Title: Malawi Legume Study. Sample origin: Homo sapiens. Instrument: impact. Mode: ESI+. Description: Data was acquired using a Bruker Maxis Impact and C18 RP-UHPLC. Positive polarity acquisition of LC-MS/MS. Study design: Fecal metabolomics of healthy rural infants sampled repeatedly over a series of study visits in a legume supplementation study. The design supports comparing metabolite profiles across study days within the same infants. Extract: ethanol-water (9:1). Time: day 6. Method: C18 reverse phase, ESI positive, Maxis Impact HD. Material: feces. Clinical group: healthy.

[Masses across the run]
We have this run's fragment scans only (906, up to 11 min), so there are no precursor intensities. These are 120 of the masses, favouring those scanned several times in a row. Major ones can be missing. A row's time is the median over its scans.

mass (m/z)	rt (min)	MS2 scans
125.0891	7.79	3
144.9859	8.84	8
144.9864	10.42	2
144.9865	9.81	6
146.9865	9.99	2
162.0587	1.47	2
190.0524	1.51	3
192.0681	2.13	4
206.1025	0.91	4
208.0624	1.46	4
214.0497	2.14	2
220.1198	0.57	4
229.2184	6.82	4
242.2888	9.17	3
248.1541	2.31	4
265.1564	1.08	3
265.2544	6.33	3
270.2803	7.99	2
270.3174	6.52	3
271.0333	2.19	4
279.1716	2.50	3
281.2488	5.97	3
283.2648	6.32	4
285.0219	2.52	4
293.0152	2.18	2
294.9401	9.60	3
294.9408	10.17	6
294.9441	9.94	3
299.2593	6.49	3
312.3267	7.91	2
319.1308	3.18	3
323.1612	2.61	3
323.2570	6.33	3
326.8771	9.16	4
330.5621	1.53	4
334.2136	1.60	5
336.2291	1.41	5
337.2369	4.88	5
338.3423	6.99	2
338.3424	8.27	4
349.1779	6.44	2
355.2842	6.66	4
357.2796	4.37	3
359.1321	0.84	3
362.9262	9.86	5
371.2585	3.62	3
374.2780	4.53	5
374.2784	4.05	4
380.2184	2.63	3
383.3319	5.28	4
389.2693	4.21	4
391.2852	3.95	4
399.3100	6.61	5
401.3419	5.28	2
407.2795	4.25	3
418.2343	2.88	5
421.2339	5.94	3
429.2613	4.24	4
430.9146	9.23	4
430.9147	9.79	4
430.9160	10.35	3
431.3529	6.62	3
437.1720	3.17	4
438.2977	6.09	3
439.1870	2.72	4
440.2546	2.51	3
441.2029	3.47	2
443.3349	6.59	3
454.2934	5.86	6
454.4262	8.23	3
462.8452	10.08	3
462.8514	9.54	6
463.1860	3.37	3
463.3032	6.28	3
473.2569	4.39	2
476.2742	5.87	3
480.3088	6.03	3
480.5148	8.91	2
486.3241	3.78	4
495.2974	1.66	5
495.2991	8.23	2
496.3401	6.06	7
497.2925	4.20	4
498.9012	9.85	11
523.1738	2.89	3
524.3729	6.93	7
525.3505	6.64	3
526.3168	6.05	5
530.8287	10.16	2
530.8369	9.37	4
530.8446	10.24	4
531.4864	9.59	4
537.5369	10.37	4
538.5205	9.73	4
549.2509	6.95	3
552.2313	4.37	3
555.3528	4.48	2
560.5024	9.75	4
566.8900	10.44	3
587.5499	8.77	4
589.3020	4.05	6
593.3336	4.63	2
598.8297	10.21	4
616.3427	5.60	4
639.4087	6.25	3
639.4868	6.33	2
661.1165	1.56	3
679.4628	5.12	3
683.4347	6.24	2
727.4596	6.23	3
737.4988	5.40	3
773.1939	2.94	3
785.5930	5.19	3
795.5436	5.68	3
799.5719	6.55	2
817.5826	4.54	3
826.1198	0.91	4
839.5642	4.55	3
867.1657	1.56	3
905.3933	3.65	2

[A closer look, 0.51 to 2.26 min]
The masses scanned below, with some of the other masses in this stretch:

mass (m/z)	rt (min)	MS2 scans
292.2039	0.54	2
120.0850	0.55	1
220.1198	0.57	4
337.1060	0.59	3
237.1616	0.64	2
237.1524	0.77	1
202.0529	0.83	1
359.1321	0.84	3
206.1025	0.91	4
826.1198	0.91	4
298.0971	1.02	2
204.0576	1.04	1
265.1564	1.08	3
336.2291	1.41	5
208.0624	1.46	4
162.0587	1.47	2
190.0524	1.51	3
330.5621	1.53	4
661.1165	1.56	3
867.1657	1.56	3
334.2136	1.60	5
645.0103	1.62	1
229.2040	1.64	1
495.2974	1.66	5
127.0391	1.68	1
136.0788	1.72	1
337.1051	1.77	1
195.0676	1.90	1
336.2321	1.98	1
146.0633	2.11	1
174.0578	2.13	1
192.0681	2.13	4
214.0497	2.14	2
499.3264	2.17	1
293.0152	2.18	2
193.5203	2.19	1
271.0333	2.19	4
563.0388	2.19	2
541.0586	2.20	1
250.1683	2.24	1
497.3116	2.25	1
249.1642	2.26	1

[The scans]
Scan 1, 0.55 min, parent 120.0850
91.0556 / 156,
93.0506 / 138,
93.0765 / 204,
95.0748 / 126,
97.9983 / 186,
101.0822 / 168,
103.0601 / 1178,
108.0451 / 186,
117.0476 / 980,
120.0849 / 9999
Tentative composition C5H14NS+. This scan alone may not settle the call.

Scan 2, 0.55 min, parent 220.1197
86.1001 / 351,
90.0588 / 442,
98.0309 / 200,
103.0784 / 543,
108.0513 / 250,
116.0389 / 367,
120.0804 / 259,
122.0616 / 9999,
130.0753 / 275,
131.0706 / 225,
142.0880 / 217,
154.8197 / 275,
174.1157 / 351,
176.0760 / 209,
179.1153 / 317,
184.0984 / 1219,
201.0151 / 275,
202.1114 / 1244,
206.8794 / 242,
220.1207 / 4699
Ion formula C9H18NO5+; adduct and structure open. This scan alone may not settle the call. Much of the strong signal is not assigned to this ion.

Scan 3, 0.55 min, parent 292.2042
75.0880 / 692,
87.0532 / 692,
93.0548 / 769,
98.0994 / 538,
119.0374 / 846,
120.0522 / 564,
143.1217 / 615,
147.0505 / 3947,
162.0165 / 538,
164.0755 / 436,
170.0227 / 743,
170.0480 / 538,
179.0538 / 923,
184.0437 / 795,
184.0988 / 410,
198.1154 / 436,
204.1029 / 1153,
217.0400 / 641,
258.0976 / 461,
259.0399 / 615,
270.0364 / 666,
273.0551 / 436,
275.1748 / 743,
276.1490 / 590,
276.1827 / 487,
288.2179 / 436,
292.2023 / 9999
Tentative composition C16H26N3O2+. This scan alone may not settle the call.

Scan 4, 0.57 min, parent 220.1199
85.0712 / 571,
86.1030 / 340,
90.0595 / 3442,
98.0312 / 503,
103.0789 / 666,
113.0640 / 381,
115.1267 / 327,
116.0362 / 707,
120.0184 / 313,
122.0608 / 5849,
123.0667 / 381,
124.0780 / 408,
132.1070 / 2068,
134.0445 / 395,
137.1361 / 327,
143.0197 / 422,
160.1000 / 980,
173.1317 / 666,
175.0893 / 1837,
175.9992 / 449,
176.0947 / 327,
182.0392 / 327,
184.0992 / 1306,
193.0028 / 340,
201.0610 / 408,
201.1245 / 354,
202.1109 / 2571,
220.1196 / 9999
Ion formula C9H18NO5+; adduct and structure open. This scan alone may not settle the call.

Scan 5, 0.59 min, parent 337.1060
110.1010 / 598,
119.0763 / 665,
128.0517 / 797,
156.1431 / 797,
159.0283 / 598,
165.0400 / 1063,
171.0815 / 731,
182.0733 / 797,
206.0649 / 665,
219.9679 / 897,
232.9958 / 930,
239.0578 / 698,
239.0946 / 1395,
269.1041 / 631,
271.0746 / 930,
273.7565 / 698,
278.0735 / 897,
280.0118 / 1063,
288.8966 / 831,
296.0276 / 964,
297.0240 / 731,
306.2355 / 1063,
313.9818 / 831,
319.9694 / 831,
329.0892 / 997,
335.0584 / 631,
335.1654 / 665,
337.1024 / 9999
Ion formula C18H18NaO5+; adduct and structure open. This ion alone may not settle the call.

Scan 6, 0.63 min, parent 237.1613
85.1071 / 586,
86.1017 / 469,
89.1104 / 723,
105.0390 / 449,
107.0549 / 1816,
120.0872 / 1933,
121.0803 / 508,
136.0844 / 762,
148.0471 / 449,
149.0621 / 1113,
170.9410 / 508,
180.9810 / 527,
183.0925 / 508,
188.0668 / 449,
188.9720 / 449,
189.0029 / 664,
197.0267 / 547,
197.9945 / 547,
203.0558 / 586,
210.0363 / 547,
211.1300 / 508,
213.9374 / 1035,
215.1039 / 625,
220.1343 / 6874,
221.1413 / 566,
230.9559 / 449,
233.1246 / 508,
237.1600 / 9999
Ion formula C13H21N2O2+; adduct and structure open. This scan alone may not settle the call.

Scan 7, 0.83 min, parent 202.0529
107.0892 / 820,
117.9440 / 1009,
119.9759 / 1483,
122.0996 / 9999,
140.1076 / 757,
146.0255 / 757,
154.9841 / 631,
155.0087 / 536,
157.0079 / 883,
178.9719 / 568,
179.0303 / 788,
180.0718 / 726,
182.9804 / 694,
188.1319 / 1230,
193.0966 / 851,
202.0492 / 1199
Tentative composition C8H12NO3S+. This scan alone may not settle the call. Much of the strong signal is not assigned to this ion.

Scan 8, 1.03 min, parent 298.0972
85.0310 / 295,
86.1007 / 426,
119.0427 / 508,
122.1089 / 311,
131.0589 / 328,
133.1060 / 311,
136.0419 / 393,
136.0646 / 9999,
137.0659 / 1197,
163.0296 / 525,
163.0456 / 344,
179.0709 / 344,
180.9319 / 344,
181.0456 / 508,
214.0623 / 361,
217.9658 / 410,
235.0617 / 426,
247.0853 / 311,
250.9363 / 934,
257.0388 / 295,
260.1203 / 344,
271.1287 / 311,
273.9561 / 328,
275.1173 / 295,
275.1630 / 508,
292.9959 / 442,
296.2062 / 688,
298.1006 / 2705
[M+H]+ of C11H15N5O3S; a weak lead is 5'-methylthioadenosine, CSCC1OC(n2cnc3c(N)ncnc32)C(O)C1O or something close to it. Confidence 0.56. Likely class: 5'-deoxyribonucleosides.
Possible structures for C11H15N5O3S [M+H]+ (probability):
5'-methylthioadenosine, CSCC1OC(n2cnc3c(N)ncnc32)C(O)C1O (0.35)
CSC1C(O)C(CO)OC1n1cnc2c(N)ncnc21 (0.08)
CC1(n2cnc3c(N)ncnc32)OC(CO)C(O)C1S (0.07)
none of these (0.50)

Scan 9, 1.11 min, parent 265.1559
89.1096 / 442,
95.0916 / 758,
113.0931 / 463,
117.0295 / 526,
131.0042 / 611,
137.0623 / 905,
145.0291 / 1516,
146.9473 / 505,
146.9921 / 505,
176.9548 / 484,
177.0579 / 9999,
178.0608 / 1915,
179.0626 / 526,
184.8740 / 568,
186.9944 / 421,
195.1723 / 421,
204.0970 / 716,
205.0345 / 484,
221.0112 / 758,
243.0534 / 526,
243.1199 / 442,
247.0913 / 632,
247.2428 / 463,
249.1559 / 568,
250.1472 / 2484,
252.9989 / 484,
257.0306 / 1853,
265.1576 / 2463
Ion formula C14H21N2O3+; adduct and structure open. Much of the strong signal is not assigned to this ion.

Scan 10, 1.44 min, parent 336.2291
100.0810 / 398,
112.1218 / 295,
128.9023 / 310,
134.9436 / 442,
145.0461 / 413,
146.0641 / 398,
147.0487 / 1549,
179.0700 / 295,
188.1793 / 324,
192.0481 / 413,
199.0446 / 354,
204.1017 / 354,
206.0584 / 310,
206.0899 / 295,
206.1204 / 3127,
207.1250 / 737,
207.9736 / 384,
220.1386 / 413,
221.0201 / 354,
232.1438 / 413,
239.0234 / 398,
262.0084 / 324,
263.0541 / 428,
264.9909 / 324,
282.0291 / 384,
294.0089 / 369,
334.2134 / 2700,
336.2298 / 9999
Ion formula C18H30N3O3+; adduct and structure open. This scan alone may not settle the call.

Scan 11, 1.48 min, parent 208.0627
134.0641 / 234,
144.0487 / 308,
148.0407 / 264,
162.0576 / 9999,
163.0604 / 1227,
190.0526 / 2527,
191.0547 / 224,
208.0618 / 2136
Precursor loses H2O to 190.0526, CH2O2 to 162.0576. Candidate ion formulas, none certain: C7H14NO4S+ 0.72. If right, neutral C7H13NO4S, [M+H]+. Under C7H14NO4S+: fragments: 190.0526 C7H12NO3S+, 162.0576 C6H12NO2S+. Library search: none.

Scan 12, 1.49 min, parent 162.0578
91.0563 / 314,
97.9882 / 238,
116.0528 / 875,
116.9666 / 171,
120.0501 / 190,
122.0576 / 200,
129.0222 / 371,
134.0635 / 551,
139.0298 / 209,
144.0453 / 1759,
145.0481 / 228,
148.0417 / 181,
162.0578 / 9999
Ion formula C6H12NO2S+; adduct and structure open. This scan alone may not settle the call.

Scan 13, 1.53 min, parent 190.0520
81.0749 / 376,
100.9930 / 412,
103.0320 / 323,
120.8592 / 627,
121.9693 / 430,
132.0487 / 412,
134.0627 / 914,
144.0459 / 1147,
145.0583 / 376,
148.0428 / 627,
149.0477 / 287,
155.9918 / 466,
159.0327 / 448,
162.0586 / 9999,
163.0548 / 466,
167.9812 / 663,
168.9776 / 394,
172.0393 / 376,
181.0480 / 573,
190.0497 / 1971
C7H12NO3S+; most likely C7H11NO3S as [M+H]+. No structure assigned. This scan alone may not settle the call. Confidence 0.86.
Peak assignments:
132.0487: C5H10NOS+ loss of C2H2O2
134.0627: C5H12NOS+ loss of C2O2
148.0428: C5H10NO2S+ loss of C2H2O
162.0586: C6H12NO2S+ loss of CO
Possible structures for C7H11NO3S [M+H]+ (probability):
CC(NC1CCSC1=O)C(=O)O (0.09)
CC1(C)SCC(C(=O)O)N1C=O (0.08)
3-[formyl(methyl)amino]thiolane-3-carboxylic acid, CN(C=O)C1(C(=O)O)CCSC1 (0.04)
3-formyl-5,5-dimethyl-1,3-thiazolidine-4-carboxylic acid, CC1(C)SCN(C=O)C1C(=O)O (0.03)
6,6-dimethyl-5-oxothiomorpholine-3-carboxylic acid, CC1(C)SCC(C(=O)O)NC1=O (0.03)
none of these (0.73)

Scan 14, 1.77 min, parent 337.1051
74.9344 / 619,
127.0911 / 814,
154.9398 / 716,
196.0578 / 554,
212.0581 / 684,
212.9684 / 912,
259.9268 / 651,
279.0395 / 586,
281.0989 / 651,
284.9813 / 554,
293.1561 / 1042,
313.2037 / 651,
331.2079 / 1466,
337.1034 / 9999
Ion formula C18H18NaO5+; adduct and structure open. This ion alone may not settle the call.

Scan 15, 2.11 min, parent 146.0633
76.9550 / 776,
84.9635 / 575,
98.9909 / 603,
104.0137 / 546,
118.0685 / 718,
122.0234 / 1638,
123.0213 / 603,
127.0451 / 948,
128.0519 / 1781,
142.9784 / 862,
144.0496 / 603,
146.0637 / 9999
C6H12NOS+; most likely C6H11NOS as [M+H]+. No structure assigned.

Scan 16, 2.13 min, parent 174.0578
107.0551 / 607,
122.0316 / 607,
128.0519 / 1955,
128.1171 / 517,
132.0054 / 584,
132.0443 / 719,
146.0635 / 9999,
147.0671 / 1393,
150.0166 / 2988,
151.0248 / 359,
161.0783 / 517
Tentative composition C7H12NO2S+. This scan alone may not settle the call. Confidence 0.65.
Peak assignments:
128.0519: C6H10NS+ loss of CH2O2
146.0635: C6H12NOS+ loss of CO

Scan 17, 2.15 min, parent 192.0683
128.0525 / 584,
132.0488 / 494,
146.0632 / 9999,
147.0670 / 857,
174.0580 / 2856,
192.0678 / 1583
C7H14NO3S+; most likely C7H13NO3S as [M+H]+. No structure assigned. Confidence 0.81.
Peak assignments:
128.0525: C6H10NS+ loss of CH2O2 + H2O
132.0488: C5H10NOS+ loss of C2H4O2
146.0632: C6H12NOS+ loss of CH2O2
174.0580: C7H12NO2S+ loss of H2O
192.0678: C7H14NO3S+ precursor

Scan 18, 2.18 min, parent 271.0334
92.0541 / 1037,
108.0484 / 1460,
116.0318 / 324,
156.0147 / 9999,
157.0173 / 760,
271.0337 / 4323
sulfamethizole, C9H10N4O2S2, [M+H]+, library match (level 2). SMILES Cc1nnc(NS(=O)(=O)c2ccc(N)cc2)s1 Isomers are not excluded. Compound class: Benzenoids / Benzene and substituted derivatives.

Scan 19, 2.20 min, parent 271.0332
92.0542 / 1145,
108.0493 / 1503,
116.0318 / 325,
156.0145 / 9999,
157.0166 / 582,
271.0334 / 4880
sulfamethizole, Cc1nnc(NS(=O)(=O)c2ccc(N)cc2)s1; C9H10N4O2S2, [M+H]+. No standard was run.

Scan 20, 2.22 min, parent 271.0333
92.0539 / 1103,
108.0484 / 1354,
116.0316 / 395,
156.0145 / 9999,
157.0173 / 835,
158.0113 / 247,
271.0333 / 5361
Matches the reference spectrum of sulfamethizole. Formula C9H10N4O2S2, ion [M+H]+, structure O=S(=O)(Nc1nnc(C)s1)c1ccc(N)cc1.

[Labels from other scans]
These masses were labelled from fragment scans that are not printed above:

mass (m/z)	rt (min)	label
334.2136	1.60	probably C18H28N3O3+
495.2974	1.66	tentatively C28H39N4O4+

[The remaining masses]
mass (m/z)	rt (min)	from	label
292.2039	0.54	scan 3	tentatively C16H26N3O2+
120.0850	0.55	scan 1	tentatively C5H14NS+
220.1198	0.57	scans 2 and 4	probably C9H18NO5+ (the spectrum may be mixed)
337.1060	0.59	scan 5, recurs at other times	probably C18H18NaO5+ (perhaps background, or a peak's tail)
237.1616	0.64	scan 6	probably C13H21N2O2+
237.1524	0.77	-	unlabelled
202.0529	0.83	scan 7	tentatively C8H12NO3S+ (the spectrum may be mixed)
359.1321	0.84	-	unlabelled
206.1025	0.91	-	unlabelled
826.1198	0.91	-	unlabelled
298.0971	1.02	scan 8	tentatively 5'-methylthioadenosine or an isomer, C11H15N5O3S [M+H]+
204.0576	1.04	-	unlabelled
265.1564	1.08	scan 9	probably C14H21N2O3+ (the spectrum may be mixed)
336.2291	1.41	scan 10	probably C18H30N3O3+
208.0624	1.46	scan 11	unlabelled
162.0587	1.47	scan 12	probably C6H12NO2S+
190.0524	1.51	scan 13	probably C7H11NO3S [M+H]+
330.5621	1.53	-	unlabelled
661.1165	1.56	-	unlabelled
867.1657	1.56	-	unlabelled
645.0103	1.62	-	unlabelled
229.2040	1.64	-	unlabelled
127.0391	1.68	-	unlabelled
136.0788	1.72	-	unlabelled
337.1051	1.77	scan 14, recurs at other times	probably C18H18NaO5+ (perhaps background, or a peak's tail)
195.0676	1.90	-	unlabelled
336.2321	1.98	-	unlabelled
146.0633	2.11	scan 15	probably C6H11NOS [M+H]+
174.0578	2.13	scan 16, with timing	probably [M+H-H2O]+ of the molecule that gives 192.0681 (C7H13NO3S)
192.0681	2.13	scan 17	probably C7H13NO3S [M+H]+
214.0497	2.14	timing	probably [M+Na]+ of the molecule that gives 192.0681 (C7H13NO3S)
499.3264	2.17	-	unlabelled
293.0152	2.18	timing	probably [M+Na]+ of the molecule that gives 271.0333 (putatively sulfamethizole), often an added standard
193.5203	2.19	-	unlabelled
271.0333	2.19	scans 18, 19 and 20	putatively sulfamethizole, C9H10N4O2S2 [M+H]+, often an added standard
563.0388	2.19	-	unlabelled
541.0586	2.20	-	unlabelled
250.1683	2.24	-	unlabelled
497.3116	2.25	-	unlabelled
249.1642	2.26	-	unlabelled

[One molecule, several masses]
- At 2.13 min, 3 masses probably come from one molecule, C7H13NO3S: 192.0681 [M+H]+, 214.0497 [M+Na]+ and 174.0578 [M+H-H2O]+.
- At 2.19 min, 2 masses probably come from one molecule, putatively sulfamethizole (C9H10N4O2S2), often an added standard: 271.0333 [M+H]+ and 293.0152 [M+Na]+.